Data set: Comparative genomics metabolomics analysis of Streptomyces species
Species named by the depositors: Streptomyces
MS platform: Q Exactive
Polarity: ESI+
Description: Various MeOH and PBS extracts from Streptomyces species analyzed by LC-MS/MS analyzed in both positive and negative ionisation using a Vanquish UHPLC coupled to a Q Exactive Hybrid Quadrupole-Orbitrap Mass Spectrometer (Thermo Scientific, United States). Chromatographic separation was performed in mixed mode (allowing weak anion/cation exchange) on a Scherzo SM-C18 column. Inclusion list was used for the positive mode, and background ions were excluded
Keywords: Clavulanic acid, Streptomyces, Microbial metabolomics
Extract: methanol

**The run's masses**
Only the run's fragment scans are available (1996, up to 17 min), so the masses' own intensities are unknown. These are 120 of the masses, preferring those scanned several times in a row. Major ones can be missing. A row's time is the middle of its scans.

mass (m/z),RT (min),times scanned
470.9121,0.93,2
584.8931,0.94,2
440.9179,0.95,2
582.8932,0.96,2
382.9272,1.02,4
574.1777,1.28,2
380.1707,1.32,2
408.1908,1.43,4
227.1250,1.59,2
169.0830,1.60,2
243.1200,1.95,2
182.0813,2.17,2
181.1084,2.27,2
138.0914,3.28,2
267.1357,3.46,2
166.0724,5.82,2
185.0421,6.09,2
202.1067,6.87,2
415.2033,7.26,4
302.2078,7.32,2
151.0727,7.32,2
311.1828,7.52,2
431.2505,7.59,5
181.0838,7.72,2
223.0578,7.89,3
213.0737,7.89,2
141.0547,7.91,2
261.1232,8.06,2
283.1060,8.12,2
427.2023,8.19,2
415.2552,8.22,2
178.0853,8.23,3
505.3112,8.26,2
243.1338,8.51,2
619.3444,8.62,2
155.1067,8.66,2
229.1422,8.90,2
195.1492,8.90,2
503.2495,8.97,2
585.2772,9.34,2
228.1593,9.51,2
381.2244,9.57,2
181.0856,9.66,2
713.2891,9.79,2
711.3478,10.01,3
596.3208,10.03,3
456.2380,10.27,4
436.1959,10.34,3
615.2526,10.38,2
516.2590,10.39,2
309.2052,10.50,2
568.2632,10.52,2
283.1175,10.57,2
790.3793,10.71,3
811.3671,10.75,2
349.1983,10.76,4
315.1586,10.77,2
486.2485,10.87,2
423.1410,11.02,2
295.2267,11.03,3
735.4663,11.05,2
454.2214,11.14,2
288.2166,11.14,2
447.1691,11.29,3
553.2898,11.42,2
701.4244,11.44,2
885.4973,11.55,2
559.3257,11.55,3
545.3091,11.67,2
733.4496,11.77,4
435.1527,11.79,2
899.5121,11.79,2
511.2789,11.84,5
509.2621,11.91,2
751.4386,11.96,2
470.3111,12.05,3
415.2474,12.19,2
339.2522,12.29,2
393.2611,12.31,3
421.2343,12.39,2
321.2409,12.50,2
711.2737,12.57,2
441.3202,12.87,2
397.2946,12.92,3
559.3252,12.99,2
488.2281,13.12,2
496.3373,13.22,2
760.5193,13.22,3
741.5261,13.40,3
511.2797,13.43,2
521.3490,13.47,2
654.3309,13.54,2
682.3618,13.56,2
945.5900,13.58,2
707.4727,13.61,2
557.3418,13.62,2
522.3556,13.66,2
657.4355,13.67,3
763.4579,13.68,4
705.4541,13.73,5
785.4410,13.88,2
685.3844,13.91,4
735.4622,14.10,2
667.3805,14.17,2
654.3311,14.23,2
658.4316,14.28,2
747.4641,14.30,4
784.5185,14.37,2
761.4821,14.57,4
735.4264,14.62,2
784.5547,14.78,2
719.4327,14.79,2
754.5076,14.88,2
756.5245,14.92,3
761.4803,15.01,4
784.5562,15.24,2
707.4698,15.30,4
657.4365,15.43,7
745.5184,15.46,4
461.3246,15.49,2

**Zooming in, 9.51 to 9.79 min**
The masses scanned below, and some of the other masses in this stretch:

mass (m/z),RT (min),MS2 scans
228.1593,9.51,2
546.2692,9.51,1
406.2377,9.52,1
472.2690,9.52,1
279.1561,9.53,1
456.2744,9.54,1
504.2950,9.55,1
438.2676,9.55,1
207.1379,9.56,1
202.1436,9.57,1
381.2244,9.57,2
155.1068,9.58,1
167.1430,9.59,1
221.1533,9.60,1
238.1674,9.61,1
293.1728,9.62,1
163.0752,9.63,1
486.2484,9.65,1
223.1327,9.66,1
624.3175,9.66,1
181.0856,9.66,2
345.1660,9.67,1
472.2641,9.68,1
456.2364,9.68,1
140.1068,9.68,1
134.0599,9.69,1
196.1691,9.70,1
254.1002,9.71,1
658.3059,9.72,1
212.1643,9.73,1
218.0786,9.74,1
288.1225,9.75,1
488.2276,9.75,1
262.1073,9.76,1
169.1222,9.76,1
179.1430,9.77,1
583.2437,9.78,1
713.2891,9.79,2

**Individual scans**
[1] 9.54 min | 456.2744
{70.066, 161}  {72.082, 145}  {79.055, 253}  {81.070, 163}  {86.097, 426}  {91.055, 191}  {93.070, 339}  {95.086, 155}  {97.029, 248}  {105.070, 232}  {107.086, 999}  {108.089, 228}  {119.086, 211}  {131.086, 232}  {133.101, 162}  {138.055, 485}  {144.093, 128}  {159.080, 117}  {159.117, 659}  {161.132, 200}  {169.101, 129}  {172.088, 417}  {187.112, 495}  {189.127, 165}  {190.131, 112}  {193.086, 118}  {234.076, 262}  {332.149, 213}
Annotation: Best ion formula, uncertain: C27H38NO5+.
Peak assignments:
70.066: C4H8N+
72.082: C4H10N+
79.055: C6H7+
81.070: C6H9+
86.097: C5H12N+
91.055: C7H7+
93.070: C7H9+
95.086: C7H11+
97.029: C5H5O2+
105.070: C8H9+
107.086: C8H11+
119.086: C9H11+
131.086: C10H11+
133.101: C10H13+
138.055: C7H8NO2+
144.093: C11H12+•
159.080: C11H11O+
159.117: C12H15+
161.132: C12H17+
169.101: C13H13+
172.088: C12H12O+•
187.112: C13H15O+
189.127: C13H17O+
193.086: C11H13O3+
234.076: C12H12NO4+
332.149: C18H22NO5+ (loss of C9H16)

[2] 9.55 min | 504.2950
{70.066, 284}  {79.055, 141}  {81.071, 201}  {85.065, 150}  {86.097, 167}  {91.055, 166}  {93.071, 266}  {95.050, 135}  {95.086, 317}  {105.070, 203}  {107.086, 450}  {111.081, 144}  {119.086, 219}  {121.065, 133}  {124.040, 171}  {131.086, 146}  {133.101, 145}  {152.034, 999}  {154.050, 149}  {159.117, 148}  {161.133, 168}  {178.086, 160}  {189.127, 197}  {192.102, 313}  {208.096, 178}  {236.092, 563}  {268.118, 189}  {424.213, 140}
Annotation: Best ion formula, uncertain: C28H42NO7+.
Peak assignments:
70.066: C4H8N+
79.055: C6H7+
81.071: C6H9+
85.065: C5H9O+
86.097: C5H12N+
91.055: C7H7+
93.071: C7H9+
95.050: C6H7O+
95.086: C7H11+
105.070: C8H9+
107.086: C8H11+
111.081: C7H11O+
119.086: C9H11+
121.065: C8H9O+
124.040: C6H6NO2+
131.086: C10H11+
133.101: C10H13+
152.034: C7H6NO3+
154.050: C7H8NO3+
159.117: C12H15+
161.133: C12H17+
178.086: C10H12NO2+
189.127: C13H17O+
192.102: C11H14NO2+
236.092: C12H14NO4+
268.118: C13H18NO5+
424.213: C25H30NO5+

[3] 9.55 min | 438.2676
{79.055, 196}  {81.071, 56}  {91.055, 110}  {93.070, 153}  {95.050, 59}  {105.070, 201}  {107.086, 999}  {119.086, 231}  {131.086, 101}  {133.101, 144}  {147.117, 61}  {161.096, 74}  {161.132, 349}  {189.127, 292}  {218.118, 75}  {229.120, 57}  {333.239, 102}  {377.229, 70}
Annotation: Formula candidates: C24H40NO4S+ 0.66. If right, neutral C24H39NO4S, [M+H]+. If C24H40NO4S+: assigned ions: 218.118 C13H16NO2+, 189.127 C13H17O+, 161.132 C12H17+, 161.096 C11H13O+, 147.117 C11H15+, 133.101 C10H13+, 131.086 C10H11+, 119.086 C9H11+, 107.086 C8H11+, 105.070 C8H9+, 95.050 C6H7O+, 93.070 C7H9+, 91.055 C7H7+, 81.071 C6H9+, 79.055 C6H7+.

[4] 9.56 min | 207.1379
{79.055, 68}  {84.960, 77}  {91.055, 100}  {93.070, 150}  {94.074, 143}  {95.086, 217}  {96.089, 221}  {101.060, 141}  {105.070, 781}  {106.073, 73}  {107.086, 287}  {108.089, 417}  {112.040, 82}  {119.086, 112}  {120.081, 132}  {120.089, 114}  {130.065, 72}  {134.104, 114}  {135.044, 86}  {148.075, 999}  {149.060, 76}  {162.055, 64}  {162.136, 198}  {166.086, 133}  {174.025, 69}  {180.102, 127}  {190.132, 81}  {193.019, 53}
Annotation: Small ions: 119.086 C9H11+, 107.086 C8H11+, 105.070 C8H9+, 101.060 C5H9O2+, 95.086 C7H11+, 93.070 C7H9+, 91.055 C7H7+, 79.055 C6H7+.

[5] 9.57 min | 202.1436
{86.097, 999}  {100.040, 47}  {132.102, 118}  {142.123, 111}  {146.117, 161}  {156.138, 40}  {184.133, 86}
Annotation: C10H20NO3+; most likely C10H19NO3 as [M+H]+. No structure assigned. Likely class: Carboxylic acids and derivatives.
Peak assignments:
86.097: C5H12N+ (loss of C5H8O3)
100.040: C4H6NO2+ (loss of C6H14O)
132.102: C6H14NO2+ (loss of C4H6O)
142.123: C8H16NO+ (loss of C2H4O2)
146.117: C7H16NO2+ (loss of C3H4O)
156.138: C9H18NO+ (loss of CH2O2)
184.133: C10H18NO2+ (loss of H2O)

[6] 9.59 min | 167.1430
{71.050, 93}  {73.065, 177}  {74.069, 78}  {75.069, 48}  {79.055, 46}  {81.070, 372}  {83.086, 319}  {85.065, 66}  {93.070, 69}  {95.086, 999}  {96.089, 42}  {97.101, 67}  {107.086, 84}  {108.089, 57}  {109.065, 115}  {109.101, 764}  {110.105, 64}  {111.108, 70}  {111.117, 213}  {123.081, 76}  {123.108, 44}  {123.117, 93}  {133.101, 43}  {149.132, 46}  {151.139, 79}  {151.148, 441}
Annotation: Composition C11H19O+; not identified further.
Peak assignments:
71.050: C4H7O+ (loss of C7H12)
73.065: C4H9O+ (loss of C7H10)
79.055: C6H7+ (loss of C5H12O)
81.070: C6H9+ (loss of C5H10O)
83.086: C6H11+ (loss of C5H8O)
85.065: C5H9O+ (loss of C6H10)
93.070: C7H9+ (loss of C4H10O)
95.086: C7H11+ (loss of C4H8O)
97.101: C7H13+ (loss of C4H6O)
107.086: C8H11+ (loss of C3H8O)
109.065: C7H9O+ (loss of C4H10)
109.101: C8H13+ (loss of C3H6O)
111.117: C8H15+ (loss of C3H4O)
123.081: C8H11O+ (loss of C3H8)
123.117: C9H15+ (loss of C2H4O)
133.101: C10H13+
149.132: C11H17+ (loss of H2O)

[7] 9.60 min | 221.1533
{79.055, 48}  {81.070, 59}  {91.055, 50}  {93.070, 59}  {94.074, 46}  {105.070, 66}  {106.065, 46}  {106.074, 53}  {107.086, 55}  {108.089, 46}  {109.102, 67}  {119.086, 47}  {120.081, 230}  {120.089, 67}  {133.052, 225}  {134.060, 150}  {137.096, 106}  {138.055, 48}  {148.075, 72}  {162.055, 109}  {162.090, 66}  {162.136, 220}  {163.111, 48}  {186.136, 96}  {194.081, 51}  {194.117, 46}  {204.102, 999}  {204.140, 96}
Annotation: Small ions: 137.096 C9H13O+, 109.102 C8H13+, 107.086 C8H11+, 105.070 C8H9+, 93.070 C7H9+, 81.070 C6H9+.

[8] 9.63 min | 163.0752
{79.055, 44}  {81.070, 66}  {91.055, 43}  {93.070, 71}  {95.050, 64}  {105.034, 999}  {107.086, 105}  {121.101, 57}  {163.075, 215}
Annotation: Composition C10H11O2+; not identified further.
Peak assignments:
79.055: C6H7+ (loss of C4H4O2)
81.070: C6H9+ (loss of C4H2O2)
91.055: C7H7+ (loss of C3H4O2)
93.070: C7H9+ (loss of C3H2O2)
95.050: C6H7O+ (loss of C4H4O)
105.034: C7H5O+ (loss of C3H6O)
107.086: C8H11+ (loss of C2O2)
163.075: C10H11O2+ precursor

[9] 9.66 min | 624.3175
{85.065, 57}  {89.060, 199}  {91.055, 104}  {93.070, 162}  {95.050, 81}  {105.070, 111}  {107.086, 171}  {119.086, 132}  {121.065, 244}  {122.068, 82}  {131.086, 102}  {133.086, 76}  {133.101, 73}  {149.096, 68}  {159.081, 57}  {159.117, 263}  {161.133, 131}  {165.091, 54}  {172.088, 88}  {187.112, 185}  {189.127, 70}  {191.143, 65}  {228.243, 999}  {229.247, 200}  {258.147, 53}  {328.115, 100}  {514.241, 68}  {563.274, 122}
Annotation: Small ions: 161.133 C12H17+, 159.117 C12H15+, 133.101 C10H13+, 133.086 C6H13O3+, 131.086 C10H11+, 121.065 C8H9O+, 119.086 C9H11+, 107.086 C8H11+, 105.070 C8H9+, 95.050 C6H7O+, 93.070 C7H9+, 91.055 C7H7+, 89.060 C4H9O2+, 85.065 C5H9O+. Commonly read as 89.060 (polyethylene glycol unit), though other structures fit.

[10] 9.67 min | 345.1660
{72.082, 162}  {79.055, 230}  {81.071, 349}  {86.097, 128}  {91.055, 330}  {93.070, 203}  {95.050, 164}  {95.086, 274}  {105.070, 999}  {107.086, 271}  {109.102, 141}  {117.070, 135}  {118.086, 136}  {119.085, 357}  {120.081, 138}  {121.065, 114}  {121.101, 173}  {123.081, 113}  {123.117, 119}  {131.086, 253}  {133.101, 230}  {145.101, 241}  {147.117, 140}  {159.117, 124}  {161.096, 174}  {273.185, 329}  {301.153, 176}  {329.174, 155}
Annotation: Small ions: 159.117 C12H15+, 147.117 C11H15+, 145.101 C11H13+, 133.101 C10H13+, 131.086 C10H11+, 123.117 C9H15+, 123.081 C8H11O+, 121.101 C9H13+, 121.065 C8H9O+, 120.081 C8H10N+, 118.086 C5H12NO2+, 117.070 C9H9+, 109.102 C8H13+, 107.086 C8H11+, 105.070 C8H9+, 95.086 C7H11+, 95.050 C6H7O+, 93.070 C7H9+, 91.055 C7H7+, 86.097 C5H12N+, 81.071 C6H9+, 79.055 C6H7+. Commonly read as 91.055 (benzyl or tropylium), though other structures fit.

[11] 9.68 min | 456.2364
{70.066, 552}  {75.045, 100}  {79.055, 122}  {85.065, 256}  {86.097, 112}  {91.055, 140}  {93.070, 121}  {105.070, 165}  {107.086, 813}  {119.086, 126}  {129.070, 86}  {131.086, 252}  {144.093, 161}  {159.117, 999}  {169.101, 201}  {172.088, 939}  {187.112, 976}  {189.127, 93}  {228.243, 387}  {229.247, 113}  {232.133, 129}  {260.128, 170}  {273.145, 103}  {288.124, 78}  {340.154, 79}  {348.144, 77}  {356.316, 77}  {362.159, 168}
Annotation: Best ion formula, uncertain: C26H34NO6+.
Chance of each structure for C26H33NO6 [M+H]+:
COC1C=CC=CC=CCC(O)C(C)C(O)C(C)=CCCC2=CC(=O)C=C(NC(=O)C1)C2=O: 10%
something else: 90%
Peak assignments:
70.066: C4H8N+
75.045: C3H7O2+
79.055: C6H7+
85.065: C5H9O+
86.097: C5H12N+
91.055: C7H7+
93.070: C7H9+
105.070: C8H9+
107.086: C8H11+
119.086: C9H11+
129.070: C10H9+
131.086: C10H11+
144.093: C11H12+•
159.117: C12H15+
169.101: C13H13+
172.088: C12H12O+•
187.112: C13H15O+
189.127: C13H17O+
232.133: C14H18NO2+
260.128: C15H18NO3+ (loss of C11H16O3)
288.124: C16H18NO4+ (loss of C10H16O2)
340.154: C20H22NO4+ (loss of C6H12O2)
348.144: C18H22NO6+ (loss of C8H12)
362.159: C19H24NO6+ (loss of C7H10)

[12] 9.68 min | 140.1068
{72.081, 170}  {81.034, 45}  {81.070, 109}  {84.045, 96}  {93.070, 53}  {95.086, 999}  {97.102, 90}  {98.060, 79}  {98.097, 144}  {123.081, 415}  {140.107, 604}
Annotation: Composition C8H14NO+; not identified further.
Peak assignments:
72.081: C4H10N+ (loss of C4H4O)
81.034: C5H5O+ (loss of C3H9N)
81.070: C6H9+ (loss of C2H5NO)
84.045: C4H6NO+ (loss of C4H8)
93.070: C7H9+ (loss of CH5NO)
95.086: C7H11+ (loss of CH3NO)
97.102: C7H13+ (loss of HNCO)
98.060: C5H8NO+ (loss of C3H6)
98.097: C6H12N+ (loss of C2H2O)
123.081: C8H11O+ (loss of NH3)
140.107: C8H14NO+ precursor

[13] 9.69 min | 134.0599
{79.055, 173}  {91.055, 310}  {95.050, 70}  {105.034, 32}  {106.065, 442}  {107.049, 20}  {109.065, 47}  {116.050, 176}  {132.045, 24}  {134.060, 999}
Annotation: Composition C8H8NO+; not identified further.
Peak assignments:
79.055: C6H7+ (loss of C2HNO)
91.055: C7H7+ (loss of HNCO)
95.050: C6H7O+ (loss of C2HN)
105.034: C7H5O+ (loss of CH3N)
106.065: C7H8N+ (loss of CO)
107.049: C7H7O+ (loss of HCN)
116.050: C8H6N+ (loss of H2O)
134.060: C8H8NO+ precursor

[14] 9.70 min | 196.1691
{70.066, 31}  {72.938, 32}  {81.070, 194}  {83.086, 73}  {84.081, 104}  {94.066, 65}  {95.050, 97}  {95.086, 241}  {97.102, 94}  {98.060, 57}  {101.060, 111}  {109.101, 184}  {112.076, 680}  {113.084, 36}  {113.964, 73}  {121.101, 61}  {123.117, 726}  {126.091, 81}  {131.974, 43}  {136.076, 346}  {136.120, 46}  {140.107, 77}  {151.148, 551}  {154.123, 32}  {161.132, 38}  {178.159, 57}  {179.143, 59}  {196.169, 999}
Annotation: Composition C12H22NO+; not identified further.
Peak assignments:
70.066: C4H8N+ (loss of C8H14O)
81.070: C6H9+ (loss of C6H13NO)
83.086: C6H11+ (loss of C6H11NO)
84.081: C5H10N+ (loss of C7H12O)
94.066: C6H8N+ (loss of C6H14O)
95.050: C6H7O+ (loss of C6H15N)
95.086: C7H11+ (loss of C5H11NO)
97.102: C7H13+ (loss of C5H9NO)
98.060: C5H8NO+ (loss of C7H14)
109.101: C8H13+ (loss of C4H9NO)
112.076: C6H10NO+ (loss of C6H12)
121.101: C9H13+ (loss of C3H9NO)
123.117: C9H15+ (loss of C3H7NO)
126.091: C7H12NO+ (loss of C5H10)
140.107: C8H14NO+ (loss of C4H8)
151.148: C11H19+ (loss of CH3NO)
154.123: C9H16NO+ (loss of C3H6)
161.132: C12H17+ (loss of H2O + NH3)
178.159: C12H20N+ (loss of H2O)
179.143: C12H19O+ (loss of NH3)
196.169: C12H22NO+ precursor

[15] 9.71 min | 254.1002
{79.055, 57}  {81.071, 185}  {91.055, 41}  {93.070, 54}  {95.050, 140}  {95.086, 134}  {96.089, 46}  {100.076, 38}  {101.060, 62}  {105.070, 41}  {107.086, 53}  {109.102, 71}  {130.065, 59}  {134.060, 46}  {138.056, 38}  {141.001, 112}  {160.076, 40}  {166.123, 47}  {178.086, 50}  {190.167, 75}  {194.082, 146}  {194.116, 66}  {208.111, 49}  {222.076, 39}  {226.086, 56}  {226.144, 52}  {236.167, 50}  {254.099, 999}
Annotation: Small ions: 130.065 C9H8N+, 101.060 C5H9O2+, 100.076 C5H10NO+, 95.086 C7H11+, 95.050 C6H7O+, 93.070 C7H9+, 91.055 C7H7+, 81.071 C6H9+, 79.055 C6H7+. Commonly read as 130.065 (indole methylene), 91.055 (benzyl or tropylium), though other structures fit.

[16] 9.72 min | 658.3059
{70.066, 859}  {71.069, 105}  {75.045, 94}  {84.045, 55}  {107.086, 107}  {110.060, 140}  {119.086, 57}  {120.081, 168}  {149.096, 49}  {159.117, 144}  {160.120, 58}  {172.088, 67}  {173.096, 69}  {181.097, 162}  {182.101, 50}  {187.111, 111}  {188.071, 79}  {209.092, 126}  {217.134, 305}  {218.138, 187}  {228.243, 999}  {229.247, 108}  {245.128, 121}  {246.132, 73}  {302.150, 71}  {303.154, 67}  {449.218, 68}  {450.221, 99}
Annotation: Small ions: 159.117 C12H15+, 120.081 C8H10N+, 119.086 C9H11+, 110.060 C6H8NO+, 107.086 C8H11+, 84.045 C4H6NO+, 75.045 C3H7O2+, 70.066 C4H8N+. Commonly read as 120.081 (phenylalanine immonium), 70.066 (proline immonium), though other structures fit.

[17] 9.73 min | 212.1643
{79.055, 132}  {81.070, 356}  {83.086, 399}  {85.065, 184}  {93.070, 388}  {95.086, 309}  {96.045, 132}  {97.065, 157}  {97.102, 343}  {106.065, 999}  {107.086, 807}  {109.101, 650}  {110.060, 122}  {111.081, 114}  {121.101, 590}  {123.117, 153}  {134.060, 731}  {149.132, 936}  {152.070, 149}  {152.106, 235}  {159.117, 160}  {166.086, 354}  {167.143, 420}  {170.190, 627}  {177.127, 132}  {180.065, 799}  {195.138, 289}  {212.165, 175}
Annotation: C12H22NO2+; most likely C12H21NO2 as [M+H]+. No structure assigned.
Peak assignments:
79.055: C6H7+ (loss of C6H15NO2)
81.070: C6H9+ (loss of C6H13NO2)
83.086: C6H11+ (loss of C6H11NO2)
85.065: C5H9O+ (loss of C7H13NO)
93.070: C7H9+ (loss of C5H13NO2)
95.086: C7H11+ (loss of C5H11NO2)
96.045: C5H6NO+ (loss of C7H16O)
97.065: C6H9O+ (loss of C6H13NO)
97.102: C7H13+ (loss of C5H9NO2)
106.065: C7H8N+
107.086: C8H11+ (loss of C4H11NO2)
109.101: C8H13+ (loss of C4H9NO2)
110.060: C6H8NO+ (loss of C6H14O)
111.081: C7H11O+ (loss of C5H11NO)
121.101: C9H13+ (loss of C3H9NO2)
123.117: C9H15+ (loss of C3H7NO2)
149.132: C11H17+ (loss of CH5NO2)
159.117: C12H15+ (loss of 2 H2O + NH3)
167.143: C11H19O+ (loss of CH3NO)
177.127: C12H17O+ (loss of H2O + NH3)
195.138: C12H19O2+ (loss of NH3)
212.165: C12H22NO2+ precursor

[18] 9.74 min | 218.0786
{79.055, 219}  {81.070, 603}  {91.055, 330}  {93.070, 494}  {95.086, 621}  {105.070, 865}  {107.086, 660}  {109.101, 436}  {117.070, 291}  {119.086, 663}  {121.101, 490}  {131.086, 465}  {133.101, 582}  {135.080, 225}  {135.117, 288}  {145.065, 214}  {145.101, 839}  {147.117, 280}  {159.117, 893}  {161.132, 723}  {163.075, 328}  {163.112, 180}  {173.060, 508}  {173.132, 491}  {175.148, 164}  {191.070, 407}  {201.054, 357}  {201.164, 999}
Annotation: Small ions: 135.080 C9H11O+, 121.101 C9H13+, 119.086 C9H11+, 117.070 C9H9+, 109.101 C8H13+, 107.086 C8H11+, 105.070 C8H9+, 95.086 C7H11+, 93.070 C7H9+, 91.055 C7H7+, 81.070 C6H9+, 79.055 C6H7+. Commonly read as 91.055 (benzyl or tropylium), though other structures fit.

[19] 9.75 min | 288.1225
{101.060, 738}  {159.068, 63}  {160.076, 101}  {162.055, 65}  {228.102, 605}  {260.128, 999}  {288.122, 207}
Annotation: Composition C16H18NO4+; not identified further.
Peak assignments:
101.060: C5H9O2+ (loss of C11H9NO2)
160.076: C10H10NO+ (loss of C6H8O3)
162.055: C9H8NO2+ (loss of C7H10O2)
228.102: C14H14NO2+ (loss of C2H4O2)
260.128: C15H18NO3+ (loss of CO)
288.122: C16H18NO4+ precursor

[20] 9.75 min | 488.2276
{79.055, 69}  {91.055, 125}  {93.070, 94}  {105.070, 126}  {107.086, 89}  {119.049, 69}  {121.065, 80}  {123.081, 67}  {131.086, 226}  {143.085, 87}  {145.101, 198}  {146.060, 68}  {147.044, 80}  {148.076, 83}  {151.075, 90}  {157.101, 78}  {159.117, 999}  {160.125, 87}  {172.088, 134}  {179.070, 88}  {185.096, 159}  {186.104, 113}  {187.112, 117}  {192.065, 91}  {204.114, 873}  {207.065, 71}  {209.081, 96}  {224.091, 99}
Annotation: Formula candidates: C26H34NO8+ 0.89. If C26H34NO8+: fragment formulas: 209.081 C11H13O4+, 207.065 C11H11O4+, 192.065 C10H10NO3+, 187.112 C13H15O+, 185.096 C13H13O+, 179.070 C10H11O3+, 159.117 C12H15+, 157.101 C12H13+, 151.075 C9H11O2+, 148.076 C9H10NO+, 147.044 C9H7O2+, 146.060 C9H8NO+, 145.101 C11H13+, 143.085 C11H11+, 131.086 C10H11+, 123.081 C8H11O+, 121.065 C8H9O+, 119.049 C8H7O+, 107.086 C8H11+, 105.070 C8H9+, 93.070 C7H9+, 91.055 C7H7+, 79.055 C6H7+.

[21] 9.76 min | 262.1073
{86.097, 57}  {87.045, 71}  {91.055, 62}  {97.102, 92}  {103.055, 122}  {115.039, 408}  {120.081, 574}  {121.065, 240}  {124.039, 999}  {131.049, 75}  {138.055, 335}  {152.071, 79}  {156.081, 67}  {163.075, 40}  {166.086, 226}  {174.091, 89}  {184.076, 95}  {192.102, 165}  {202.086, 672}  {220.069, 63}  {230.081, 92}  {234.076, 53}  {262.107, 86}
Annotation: Composition C14H16NO4+; not identified further. Likely class: Carboxylic acids and derivatives.
Peak assignments:
87.045: C4H7O2+ (loss of C10H9NO2)
91.055: C7H7+ (loss of C7H9NO4)
103.055: C8H7+ (loss of C6H9NO4)
115.039: C5H7O3+ (loss of C9H9NO)
120.081: C8H10N+ (loss of C6H6O4)
121.065: C8H9O+ (loss of C6H7NO3)
124.039: C6H6NO2+ (loss of C8H10O2)
131.049: C9H7O+ (loss of C5H9NO3)
138.055: C7H8NO2+ (loss of C7H8O2)
152.071: C8H10NO2+ (loss of C6H6O2)
156.081: C11H10N+ (loss of C3H6O4)
163.075: C10H11O2+ (loss of C4H5NO2)
166.086: C9H12NO2+ (loss of C5H4O2)
174.091: C11H12NO+ (loss of C3H4O3)
184.076: C12H10NO+ (loss of C2H6O3)
192.102: C11H14NO2+ (loss of C3H2O2)
202.086: C12H12NO2+ (loss of C2H4O2)
230.081: C13H12NO3+ (loss of CH4O)
234.076: C12H12NO4+ (loss of C2H4)
262.107: C14H16NO4+ precursor

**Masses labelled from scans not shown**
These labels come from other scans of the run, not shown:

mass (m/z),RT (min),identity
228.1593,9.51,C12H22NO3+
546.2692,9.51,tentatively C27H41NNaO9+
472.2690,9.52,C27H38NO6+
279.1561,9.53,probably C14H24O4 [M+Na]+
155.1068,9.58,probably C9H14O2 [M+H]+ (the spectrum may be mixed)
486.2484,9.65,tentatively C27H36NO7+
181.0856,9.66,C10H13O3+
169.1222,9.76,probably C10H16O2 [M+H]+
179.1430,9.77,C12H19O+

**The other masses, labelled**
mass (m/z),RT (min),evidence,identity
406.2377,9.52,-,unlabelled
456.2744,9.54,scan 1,tentatively C27H38NO5+
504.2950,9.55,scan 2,tentatively C28H42NO7+
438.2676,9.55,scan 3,unlabelled
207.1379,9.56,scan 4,unlabelled
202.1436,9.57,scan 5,probably C10H19NO3 [M+H]+
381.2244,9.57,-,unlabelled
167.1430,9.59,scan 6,C11H19O+
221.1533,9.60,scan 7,unlabelled
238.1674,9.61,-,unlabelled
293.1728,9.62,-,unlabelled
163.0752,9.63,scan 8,C10H11O2+
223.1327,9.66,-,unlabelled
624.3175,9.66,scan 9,unlabelled
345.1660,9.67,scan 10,unlabelled
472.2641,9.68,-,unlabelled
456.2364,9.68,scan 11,tentatively C26H34NO6+
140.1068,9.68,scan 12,C8H14NO+
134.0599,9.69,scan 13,C8H8NO+
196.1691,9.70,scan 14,C12H22NO+
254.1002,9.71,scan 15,unlabelled
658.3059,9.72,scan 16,unlabelled
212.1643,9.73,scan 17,probably C12H21NO2 [M+H]+
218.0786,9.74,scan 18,unlabelled
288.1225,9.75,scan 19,C16H18NO4+
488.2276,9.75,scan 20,unlabelled
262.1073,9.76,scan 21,C14H16NO4+
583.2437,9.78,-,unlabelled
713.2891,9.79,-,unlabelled